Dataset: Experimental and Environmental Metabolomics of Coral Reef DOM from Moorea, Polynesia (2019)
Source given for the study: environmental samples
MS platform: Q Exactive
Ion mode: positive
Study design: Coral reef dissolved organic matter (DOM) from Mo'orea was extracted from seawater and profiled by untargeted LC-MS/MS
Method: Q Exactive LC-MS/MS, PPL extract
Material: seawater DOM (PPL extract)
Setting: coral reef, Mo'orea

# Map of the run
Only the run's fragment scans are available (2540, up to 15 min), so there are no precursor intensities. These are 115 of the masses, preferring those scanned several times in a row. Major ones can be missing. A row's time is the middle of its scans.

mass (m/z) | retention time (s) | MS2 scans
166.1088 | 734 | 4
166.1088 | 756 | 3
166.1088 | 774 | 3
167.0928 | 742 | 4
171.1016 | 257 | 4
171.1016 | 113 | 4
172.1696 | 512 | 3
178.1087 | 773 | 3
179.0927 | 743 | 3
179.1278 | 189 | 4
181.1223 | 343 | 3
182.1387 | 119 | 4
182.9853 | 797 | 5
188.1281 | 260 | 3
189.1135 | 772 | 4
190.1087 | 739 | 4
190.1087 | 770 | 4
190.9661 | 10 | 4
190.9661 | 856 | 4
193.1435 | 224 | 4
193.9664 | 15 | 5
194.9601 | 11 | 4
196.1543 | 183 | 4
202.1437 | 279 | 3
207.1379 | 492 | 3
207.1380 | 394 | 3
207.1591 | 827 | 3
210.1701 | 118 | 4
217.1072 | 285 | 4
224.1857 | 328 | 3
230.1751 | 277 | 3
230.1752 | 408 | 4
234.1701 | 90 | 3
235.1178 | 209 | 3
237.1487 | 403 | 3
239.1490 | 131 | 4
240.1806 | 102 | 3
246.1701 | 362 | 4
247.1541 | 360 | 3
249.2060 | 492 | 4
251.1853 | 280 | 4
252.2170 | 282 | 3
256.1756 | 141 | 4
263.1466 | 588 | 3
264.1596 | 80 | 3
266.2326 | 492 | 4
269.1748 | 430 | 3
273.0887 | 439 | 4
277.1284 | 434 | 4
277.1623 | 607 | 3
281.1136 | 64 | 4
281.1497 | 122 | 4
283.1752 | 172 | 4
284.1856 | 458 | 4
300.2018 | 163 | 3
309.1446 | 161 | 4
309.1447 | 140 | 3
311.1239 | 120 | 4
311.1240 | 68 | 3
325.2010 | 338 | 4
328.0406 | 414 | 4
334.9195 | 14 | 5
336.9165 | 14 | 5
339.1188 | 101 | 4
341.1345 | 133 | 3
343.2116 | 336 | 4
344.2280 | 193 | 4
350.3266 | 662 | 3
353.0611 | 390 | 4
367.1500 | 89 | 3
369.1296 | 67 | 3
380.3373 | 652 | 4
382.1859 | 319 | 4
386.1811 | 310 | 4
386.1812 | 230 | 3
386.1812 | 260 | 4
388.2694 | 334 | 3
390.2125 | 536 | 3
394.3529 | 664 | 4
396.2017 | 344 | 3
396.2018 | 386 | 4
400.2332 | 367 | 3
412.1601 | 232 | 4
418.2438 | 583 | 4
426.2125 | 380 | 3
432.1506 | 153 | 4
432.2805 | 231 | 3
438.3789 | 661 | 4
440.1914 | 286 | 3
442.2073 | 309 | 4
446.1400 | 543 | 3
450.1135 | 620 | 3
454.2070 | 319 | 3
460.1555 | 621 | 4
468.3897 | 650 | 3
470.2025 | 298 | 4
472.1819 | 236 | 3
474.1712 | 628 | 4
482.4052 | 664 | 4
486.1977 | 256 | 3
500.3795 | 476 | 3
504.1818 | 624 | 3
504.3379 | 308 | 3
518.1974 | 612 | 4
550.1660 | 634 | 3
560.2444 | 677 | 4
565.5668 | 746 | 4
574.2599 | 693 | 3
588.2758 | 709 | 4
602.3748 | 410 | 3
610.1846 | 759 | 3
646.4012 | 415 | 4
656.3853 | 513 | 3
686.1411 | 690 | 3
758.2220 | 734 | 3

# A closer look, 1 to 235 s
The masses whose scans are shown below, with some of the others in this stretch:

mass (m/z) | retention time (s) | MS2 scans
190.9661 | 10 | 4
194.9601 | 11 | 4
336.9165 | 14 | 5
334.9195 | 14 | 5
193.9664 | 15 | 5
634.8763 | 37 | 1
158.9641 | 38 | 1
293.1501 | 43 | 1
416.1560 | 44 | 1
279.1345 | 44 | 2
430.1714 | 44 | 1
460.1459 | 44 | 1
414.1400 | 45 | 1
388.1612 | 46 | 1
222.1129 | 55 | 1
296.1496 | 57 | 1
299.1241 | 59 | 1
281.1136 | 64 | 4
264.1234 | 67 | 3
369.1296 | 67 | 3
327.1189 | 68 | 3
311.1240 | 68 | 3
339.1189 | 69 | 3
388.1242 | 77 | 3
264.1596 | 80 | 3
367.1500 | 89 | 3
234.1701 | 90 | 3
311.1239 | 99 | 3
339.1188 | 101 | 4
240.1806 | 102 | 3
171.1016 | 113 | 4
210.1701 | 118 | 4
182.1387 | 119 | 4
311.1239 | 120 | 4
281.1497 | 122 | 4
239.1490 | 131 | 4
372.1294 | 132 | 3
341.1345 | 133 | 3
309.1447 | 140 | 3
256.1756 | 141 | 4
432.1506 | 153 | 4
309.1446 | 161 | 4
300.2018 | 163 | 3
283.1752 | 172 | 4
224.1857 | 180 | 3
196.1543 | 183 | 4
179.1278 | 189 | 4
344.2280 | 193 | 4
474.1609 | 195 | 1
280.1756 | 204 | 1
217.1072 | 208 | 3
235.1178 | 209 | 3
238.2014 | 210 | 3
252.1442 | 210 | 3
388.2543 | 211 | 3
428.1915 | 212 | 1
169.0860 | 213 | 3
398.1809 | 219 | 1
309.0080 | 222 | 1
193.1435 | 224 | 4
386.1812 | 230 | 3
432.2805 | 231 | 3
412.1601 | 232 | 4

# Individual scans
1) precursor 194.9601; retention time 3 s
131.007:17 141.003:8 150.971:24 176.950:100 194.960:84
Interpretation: Mass differences fit H2O to 176.950, CO2 to 150.971. No confident formula. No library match.

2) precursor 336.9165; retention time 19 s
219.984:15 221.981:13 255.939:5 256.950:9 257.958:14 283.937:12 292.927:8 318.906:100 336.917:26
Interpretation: Tentative composition C13H7Cl4O2+. The selected precursor is its M+2 isotope peak.

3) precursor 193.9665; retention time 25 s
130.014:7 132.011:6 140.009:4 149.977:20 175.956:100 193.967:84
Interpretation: Reads as iron adduct ion (FeC7H6O3+).

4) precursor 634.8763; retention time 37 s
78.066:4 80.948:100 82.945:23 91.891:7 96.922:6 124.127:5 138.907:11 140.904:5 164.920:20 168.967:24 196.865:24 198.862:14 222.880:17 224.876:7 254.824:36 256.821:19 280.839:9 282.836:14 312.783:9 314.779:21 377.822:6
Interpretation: Likely salt cluster ion.

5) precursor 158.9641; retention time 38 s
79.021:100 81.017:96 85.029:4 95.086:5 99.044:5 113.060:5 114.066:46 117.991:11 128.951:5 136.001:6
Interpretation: Likely salt cluster ion. This scan alone may not settle the call.

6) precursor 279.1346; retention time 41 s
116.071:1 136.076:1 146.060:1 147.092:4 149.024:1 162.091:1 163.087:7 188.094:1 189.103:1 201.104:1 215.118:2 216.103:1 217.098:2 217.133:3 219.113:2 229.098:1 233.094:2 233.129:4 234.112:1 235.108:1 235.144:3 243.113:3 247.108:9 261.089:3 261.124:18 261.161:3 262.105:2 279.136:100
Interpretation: Ion C14H19N2O4+, likely [M+H]+ of C14H18N2O4; structure open.
Assigned peaks: 279.136 precursor | 261.124 C14H17N2O3+ (loss of H2O) | 247.108 C13H15N2O3+ (loss of CH4O) | 243.113 C14H15N2O2+ (loss of 2 H2O) | 235.144 C13H19N2O2+ (loss of CO2) | 235.108 C12H15N2O3+ (loss of C2H4O) | 234.112 C13H16NO3+ (loss of CH3NO) | 233.129 C13H17N2O2+ (loss of CH2O2) | 229.098 C13H13N2O2+ | 219.113 C12H15N2O2+ (loss of C2H4O2) | 217.133 C13H17N2O+ (loss of CH2O3) | 217.098 C12H13N2O2+ (loss of C2H6O2) | 216.103 C13H14NO2+ (loss of CH5NO2) | 215.118 C13H15N2O+ (loss of CH2O2 + H2O) | 189.103 C11H13N2O+ (loss of C3H6O3) | 163.087 C9H11N2O+ (loss of C5H8O3) | 162.091 C10H12NO+ (loss of C4H7NO3) | 149.024 C8H5O3+ (loss of C6H14N2O) | 147.092 C9H11N2+ (loss of C5H8O4) | 146.060 C9H8NO+ (loss of C5H11NO3) | 136.076 C8H10NO+ (loss of C6H9NO3) | 116.071 C5H10NO2+ (loss of C9H9NO2)

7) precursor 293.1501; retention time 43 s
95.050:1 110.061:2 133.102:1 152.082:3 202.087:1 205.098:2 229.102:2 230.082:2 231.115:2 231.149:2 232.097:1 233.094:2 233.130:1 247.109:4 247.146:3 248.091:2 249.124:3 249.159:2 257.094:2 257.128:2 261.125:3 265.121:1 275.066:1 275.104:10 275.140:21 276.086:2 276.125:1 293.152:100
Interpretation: Mass differences fit H2O to 275.140, CH4O to 261.125, C2H6O to 247.109. By mass alone: 133.102 C10H13+, 110.061 C6H8NO+, 95.050 C6H7O+. No confident formula. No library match.

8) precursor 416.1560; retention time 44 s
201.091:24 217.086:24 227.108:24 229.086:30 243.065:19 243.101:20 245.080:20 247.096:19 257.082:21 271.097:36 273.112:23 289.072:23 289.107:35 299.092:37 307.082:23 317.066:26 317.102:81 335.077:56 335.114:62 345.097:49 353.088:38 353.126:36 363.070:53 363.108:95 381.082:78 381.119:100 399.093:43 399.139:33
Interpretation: Ion C18H26NO10+, likely [M+NH4]+ of C18H22O10; structure open.
Assigned peaks: 363.108 C18H19O8+ (loss of 2 H2O + NH3) | 353.088 C16H17O9+ | 345.097 C18H17O7+ | 335.114 C17H19O7+ | 335.077 C16H15O8+ | 317.102 C17H17O6+ | 317.066 C16H13O7+ | 307.082 C15H15O7+ | 299.092 C17H15O5+ | 289.107 C16H17O5+ | 289.072 C15H13O6+ | 273.112 C16H17O4+ | 271.097 C16H15O4+ | 257.082 C15H13O4+ | 247.096 C14H15O4+ (loss of C4H11NO6) | 243.101 C15H15O3+ | 227.108 C15H15O2+ | 217.086 C13H13O3+ (loss of C5H13NO7) | 201.091 C13H13O2+

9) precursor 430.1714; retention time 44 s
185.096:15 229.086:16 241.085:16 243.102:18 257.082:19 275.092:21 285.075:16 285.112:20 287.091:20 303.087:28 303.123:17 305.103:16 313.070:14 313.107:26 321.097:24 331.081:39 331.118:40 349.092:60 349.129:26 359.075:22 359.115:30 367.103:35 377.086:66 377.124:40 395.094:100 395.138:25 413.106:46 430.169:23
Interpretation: Ion C19H28NO10+, likely [M+NH4]+ of C19H24O10; structure open.
Assigned peaks: 430.169 precursor | 377.124 C19H21O8+ (loss of 2 H2O + NH3) | 367.103 C17H19O9+ | 349.129 C18H21O7+ | 349.092 C17H17O8+ | 331.118 C18H19O6+ | 331.081 C17H15O7+ | 321.097 C16H17O7+ | 313.107 C18H17O5+ | 313.070 C17H13O6+ | 305.103 C16H17O6+ | 303.123 C17H19O5+ | 303.087 C16H15O6+ | 287.091 C16H15O5+ | 285.112 C17H17O4+ | 285.075 C16H13O5+ | 229.086 C14H13O3+ | 185.096 C13H13O+

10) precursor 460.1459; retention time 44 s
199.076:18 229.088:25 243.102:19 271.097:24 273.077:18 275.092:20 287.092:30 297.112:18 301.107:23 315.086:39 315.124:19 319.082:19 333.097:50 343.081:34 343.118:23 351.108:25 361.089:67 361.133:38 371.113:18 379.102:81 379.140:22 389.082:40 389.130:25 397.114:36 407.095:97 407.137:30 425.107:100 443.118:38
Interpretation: Mass differences fit NH3 to 443.118. No confident formula. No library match.

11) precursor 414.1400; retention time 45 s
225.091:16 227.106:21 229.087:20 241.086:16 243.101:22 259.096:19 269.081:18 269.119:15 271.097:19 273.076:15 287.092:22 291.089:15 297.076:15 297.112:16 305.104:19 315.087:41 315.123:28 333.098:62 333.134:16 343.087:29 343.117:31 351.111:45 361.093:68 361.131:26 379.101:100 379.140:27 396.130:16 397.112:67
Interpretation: Ion C18H24NO10+, likely [M+NH4]+ of C18H20O10; structure open.

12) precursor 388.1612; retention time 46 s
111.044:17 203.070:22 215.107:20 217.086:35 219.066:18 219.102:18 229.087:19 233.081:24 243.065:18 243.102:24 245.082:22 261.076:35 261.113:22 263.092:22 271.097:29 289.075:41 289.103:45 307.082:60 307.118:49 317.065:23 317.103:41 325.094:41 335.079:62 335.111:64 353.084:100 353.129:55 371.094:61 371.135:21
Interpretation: Tentative composition C17H26NO9+. This scan alone may not settle the call.

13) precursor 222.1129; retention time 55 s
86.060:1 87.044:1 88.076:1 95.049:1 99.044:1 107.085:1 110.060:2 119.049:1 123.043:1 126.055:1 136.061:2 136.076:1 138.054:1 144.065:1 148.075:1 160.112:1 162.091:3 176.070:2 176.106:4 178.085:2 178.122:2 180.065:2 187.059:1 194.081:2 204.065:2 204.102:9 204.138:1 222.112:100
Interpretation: Tentative composition C12H16NO3+.
Assigned peaks: 222.112 precursor | 204.102 C12H14NO2+ (loss of H2O) | 194.081 C10H12NO3+ (loss of C2H4) | 180.065 C9H10NO3+ (loss of C3H6) | 178.122 C11H16NO+ (loss of CO2) | 176.070 C10H10NO2+ (loss of C2H6O) | 162.091 C10H12NO+ (loss of C2H4O2) | 160.112 C11H14N+ (loss of CH2O3) | 148.075 C9H10NO+ (loss of C3H6O2) | 144.065 C6H10NO3+ (loss of C6H6) | 138.054 C7H8NO2+ (loss of C5H8O) | 136.076 C8H10NO+ (loss of C4H6O2) | 126.055 C6H8NO2+ (loss of C6H8O) | 123.043 C7H7O2+ (loss of C5H9NO) | 119.049 C8H7O+ (loss of C4H9NO2) | 110.060 C6H8NO+ (loss of C6H8O2) | 107.085 C8H11+ (loss of C4H5NO3) | 99.044 C5H7O2+ (loss of C7H9NO) | 95.049 C6H7O+ (loss of C6H9NO2) | 88.076 C4H10NO+ (loss of C8H6O2) | 87.044 C4H7O2+ (loss of C8H9NO) | 86.060 C4H8NO+ (loss of C8H8O2)

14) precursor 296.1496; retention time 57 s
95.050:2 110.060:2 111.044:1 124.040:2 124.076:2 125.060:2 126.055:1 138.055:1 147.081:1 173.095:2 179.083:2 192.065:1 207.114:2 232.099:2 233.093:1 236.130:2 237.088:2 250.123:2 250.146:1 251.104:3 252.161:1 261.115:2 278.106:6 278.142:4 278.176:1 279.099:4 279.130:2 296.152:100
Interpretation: By mass alone: 138.055 C7H8NO2+, 126.055 C6H8NO2+, 124.076 C7H10NO+, 124.040 C6H6NO2+, 111.044 C6H7O2+, 110.060 C6H8NO+, 95.050 C6H7O+. No confident formula. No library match.

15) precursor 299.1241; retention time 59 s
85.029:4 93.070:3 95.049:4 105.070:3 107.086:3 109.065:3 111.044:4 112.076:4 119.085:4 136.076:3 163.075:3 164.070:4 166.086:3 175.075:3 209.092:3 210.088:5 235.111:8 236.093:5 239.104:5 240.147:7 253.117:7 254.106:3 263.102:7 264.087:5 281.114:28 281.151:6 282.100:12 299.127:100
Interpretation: Mass differences fit H2O to 281.114, H2O + NH3 to 264.087, 2 H2O to 263.102, C2H4O2 to 239.104. By mass alone: 136.076 C8H10NO+, 119.085 C9H11+, 112.076 C6H10NO+, 111.044 C6H7O2+, 109.065 C7H9O+, 107.086 C8H11+, 105.070 C8H9+, 95.049 C6H7O+, 93.070 C7H9+, 85.029 C4H5O2+. No confident formula. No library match.

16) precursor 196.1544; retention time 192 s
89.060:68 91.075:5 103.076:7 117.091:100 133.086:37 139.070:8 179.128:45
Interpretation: Likely 2-[2-(2-Ethoxyethoxy)ethoxy]ethanol, CCOCCOCCOCCO (C8H18O4, [M+NH4]+). Class: Organooxygen compounds.
Assigned peaks: 179.128 C8H19O4+ (loss of NH3) | 133.086 C6H13O3+ | 117.091 C6H13O2+ | 103.076 C5H11O2+ | 91.075 C4H11O2+ (loss of C4H11NO2) | 89.060 C4H9O2+
Ranked candidates for C8H18O4 [M+NH4]+: 2-[2-(2-Ethoxyethoxy)ethoxy]ethanol, CCOCCOCCOCCO (74%) | something else (26%)

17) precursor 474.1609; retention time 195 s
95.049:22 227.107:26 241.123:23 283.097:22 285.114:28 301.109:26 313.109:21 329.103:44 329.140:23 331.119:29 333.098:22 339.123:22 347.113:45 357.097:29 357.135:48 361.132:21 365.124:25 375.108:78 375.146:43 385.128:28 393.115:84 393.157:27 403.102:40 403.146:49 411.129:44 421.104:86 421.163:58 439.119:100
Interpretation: The ion is C20H28NO12+.

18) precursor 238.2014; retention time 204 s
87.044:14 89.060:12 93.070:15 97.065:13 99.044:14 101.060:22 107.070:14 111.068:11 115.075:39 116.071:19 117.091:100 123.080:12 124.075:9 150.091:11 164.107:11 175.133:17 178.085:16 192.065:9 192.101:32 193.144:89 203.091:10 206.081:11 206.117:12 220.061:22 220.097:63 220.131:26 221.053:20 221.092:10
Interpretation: Ion C11H28NO4+, likely [M+NH4]+ of C11H24O4; structure open. This scan alone may not settle the call.
Assigned peaks: 193.144 C9H21O4+ (loss of C2H7N) | 175.133 C9H19O3+ | 123.080 C8H11O+ | 117.091 C6H13O2+ | 115.075 C6H11O2+ | 107.070 C4H11O3+ (loss of C7H17NO) | 101.060 C5H9O2+ | 99.044 C5H7O2+ | 97.065 C6H9O+ | 93.070 C7H9+ | 89.060 C4H9O2+ | 87.044 C4H7O2+

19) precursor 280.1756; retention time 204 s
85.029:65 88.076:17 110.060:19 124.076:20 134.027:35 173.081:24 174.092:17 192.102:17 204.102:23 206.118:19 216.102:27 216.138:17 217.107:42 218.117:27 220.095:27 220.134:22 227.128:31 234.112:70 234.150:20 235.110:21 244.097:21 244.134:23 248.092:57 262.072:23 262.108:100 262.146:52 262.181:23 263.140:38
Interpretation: The ion is C12H26NO6+. This scan alone may not settle the call.

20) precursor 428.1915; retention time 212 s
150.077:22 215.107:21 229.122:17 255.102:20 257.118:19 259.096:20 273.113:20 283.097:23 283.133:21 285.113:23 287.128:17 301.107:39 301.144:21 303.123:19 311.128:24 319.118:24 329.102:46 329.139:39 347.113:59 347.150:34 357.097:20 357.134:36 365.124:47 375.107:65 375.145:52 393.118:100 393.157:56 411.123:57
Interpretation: Ion C20H30NO9+, likely [M+NH4]+ of C20H26O9; structure open.
Assigned peaks: 365.124 C18H21O8+ | 357.134 C20H21O6+ | 347.150 C19H23O6+ | 347.113 C18H19O7+ | 329.139 C19H21O5+ | 329.102 C18H17O6+ | 319.118 C17H19O6+ | 311.128 C19H19O4+ | 303.123 C17H19O5+ | 301.144 C18H21O4+ | 301.107 C17H17O5+ | 287.128 C17H19O4+ | 285.113 C17H17O4+ | 283.133 C18H19O3+ | 283.097 C17H15O4+ | 229.122 C15H17O2+ (loss of C5H13NO7) | 215.107 C14H15O2+

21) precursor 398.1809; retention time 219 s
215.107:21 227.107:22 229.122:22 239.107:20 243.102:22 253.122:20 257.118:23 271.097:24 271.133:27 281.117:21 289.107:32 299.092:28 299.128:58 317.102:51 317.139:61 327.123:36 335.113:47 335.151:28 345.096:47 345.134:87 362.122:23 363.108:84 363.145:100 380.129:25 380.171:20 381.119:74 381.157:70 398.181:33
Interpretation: The ion is C19H28NO8+.
Assigned peaks: 398.181 precursor | 380.171 C19H26NO7+ (loss of H2O) | 345.134 C19H21O6+ (loss of 2 H2O + NH3) | 335.113 C17H19O7+ | 327.123 C19H19O5+ | 317.139 C18H21O5+ | 317.102 C17H17O6+ | 299.128 C18H19O4+ | 299.092 C17H15O5+ | 289.107 C16H17O5+ | 281.117 C18H17O3+ | 271.133 C17H19O3+ | 271.097 C16H15O4+ | 257.118 C16H17O3+ | 253.122 C17H17O2+ | 239.107 C16H15O2+ | 229.122 C15H17O2+ (loss of C4H11NO6) | 215.107 C14H15O2+ (loss of C5H13NO6)

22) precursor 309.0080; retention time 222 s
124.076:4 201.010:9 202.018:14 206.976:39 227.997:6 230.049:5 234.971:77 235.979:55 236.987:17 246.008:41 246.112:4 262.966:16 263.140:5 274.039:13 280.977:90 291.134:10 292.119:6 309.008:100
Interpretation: Reads as iron adduct ion (FeC15H11NO3+).

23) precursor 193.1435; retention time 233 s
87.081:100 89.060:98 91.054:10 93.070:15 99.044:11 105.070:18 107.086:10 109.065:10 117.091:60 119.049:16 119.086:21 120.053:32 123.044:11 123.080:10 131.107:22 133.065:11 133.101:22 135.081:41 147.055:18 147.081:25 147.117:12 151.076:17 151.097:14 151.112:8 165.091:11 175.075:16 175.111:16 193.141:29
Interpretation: Likely 2-[2-(2-Propoxyethoxy)ethoxy]ethanol, CCCOCCOCCOCCO or a close isomer (C9H20O4, [M+H]+).
Assigned peaks: 193.141 precursor | 151.097 C6H15O4+ (loss of C3H6) | 131.107 C7H15O2+ (loss of C2H6O2) | 123.080 C8H11O+ | 117.091 C6H13O2+ (loss of C3H8O2) | 109.065 C7H9O+ | 107.086 C8H11+ | 105.070 C8H9+ | 99.044 C5H7O2+ | 93.070 C7H9+ | 91.054 C7H7+ | 89.060 C4H9O2+ (loss of C5H12O2) | 87.081 C5H11O+ (loss of C4H10O3)
Ranked candidates for C9H20O4 [M+H]+: 2-[2-(2-Propoxyethoxy)ethoxy]ethanol, CCCOCCOCCOCCO (16%) | something else (84%)

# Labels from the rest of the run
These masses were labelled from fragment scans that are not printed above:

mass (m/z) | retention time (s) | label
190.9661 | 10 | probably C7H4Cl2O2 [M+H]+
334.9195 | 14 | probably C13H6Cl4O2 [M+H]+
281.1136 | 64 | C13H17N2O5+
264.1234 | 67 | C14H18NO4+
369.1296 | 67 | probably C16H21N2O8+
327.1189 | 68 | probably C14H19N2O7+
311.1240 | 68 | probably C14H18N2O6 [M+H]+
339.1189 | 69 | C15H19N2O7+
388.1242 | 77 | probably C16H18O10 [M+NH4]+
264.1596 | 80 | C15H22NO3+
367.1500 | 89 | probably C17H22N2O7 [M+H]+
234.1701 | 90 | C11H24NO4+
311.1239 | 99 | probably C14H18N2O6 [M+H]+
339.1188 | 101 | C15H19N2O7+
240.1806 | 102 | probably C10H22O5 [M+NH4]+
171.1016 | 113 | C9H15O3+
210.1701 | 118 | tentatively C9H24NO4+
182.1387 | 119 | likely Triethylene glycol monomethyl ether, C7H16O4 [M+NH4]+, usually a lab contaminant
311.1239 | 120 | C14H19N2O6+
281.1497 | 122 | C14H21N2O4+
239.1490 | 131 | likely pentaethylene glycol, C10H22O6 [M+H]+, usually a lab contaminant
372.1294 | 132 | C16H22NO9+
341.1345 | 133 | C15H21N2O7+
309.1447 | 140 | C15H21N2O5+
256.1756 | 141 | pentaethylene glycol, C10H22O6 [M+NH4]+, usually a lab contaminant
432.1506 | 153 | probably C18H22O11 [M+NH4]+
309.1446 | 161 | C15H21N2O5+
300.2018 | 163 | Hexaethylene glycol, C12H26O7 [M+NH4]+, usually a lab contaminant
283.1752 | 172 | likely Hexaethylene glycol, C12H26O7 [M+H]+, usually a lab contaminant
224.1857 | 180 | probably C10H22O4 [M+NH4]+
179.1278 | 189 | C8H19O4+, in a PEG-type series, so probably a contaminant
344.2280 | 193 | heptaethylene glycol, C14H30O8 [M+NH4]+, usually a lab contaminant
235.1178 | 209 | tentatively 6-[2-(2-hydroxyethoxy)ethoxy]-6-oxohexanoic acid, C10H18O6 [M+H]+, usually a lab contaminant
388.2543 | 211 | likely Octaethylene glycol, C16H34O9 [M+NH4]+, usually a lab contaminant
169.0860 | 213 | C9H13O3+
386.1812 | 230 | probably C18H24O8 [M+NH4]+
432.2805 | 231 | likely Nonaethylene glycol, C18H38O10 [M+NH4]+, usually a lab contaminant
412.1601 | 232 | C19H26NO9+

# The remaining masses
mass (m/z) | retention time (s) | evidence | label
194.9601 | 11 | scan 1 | unknown
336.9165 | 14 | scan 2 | perhaps an isotope peak of C13H7Cl4O2+
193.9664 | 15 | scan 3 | probably an iron adduct ion
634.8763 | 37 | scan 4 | probably a salt cluster ion
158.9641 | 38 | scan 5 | probably a salt cluster ion
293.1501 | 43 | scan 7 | unknown
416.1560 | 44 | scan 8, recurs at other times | probably C18H22O10 [M+NH4]+ (perhaps background, or a peak's tail)
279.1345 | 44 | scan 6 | probably C14H18N2O4 [M+H]+
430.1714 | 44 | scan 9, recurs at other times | probably C19H24O10 [M+NH4]+ (perhaps background, or a peak's tail)
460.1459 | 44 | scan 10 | unknown
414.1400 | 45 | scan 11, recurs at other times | probably C18H20O10 [M+NH4]+ (perhaps background, or a peak's tail)
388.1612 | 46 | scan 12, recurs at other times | tentatively C17H26NO9+ (perhaps background, or a peak's tail)
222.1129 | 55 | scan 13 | tentatively C12H16NO3+
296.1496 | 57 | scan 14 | unknown
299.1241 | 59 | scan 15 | unknown
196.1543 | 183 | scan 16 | likely 2-[2-(2-Ethoxyethoxy)ethoxy]ethanol, C8H18O4 [M+NH4]+, usually a lab contaminant
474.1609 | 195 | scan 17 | probably C20H28NO12+
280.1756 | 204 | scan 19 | probably C12H26NO6+
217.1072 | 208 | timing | probably [M+H-H2O]+ of the molecule that gives 235.1178 (C10H18O6), usually a lab contaminant
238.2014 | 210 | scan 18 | probably C11H24O4 [M+NH4]+
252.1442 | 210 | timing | probably [M+NH4]+ of the molecule that gives 235.1178 (C10H18O6), usually a lab contaminant
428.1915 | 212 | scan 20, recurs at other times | probably C20H26O9 [M+NH4]+ (perhaps background, or a peak's tail)
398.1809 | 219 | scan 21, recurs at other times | C19H28NO8+ (perhaps background, or a peak's tail)
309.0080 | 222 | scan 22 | probably an iron adduct ion
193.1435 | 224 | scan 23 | likely 2-[2-(2-Propoxyethoxy)ethoxy]ethanol or an isomer, C9H20O4 [M+H]+, usually a lab contaminant

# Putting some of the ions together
- At 209 s, 3 masses probably come from one molecule, tentatively 6-[2-(2-hydroxyethoxy)ethoxy]-6-oxohexanoic acid (C10H18O6), usually a lab contaminant: 235.1178 [M+H]+, 252.1442 [M+NH4]+ and 217.1072 [M+H-H2O]+.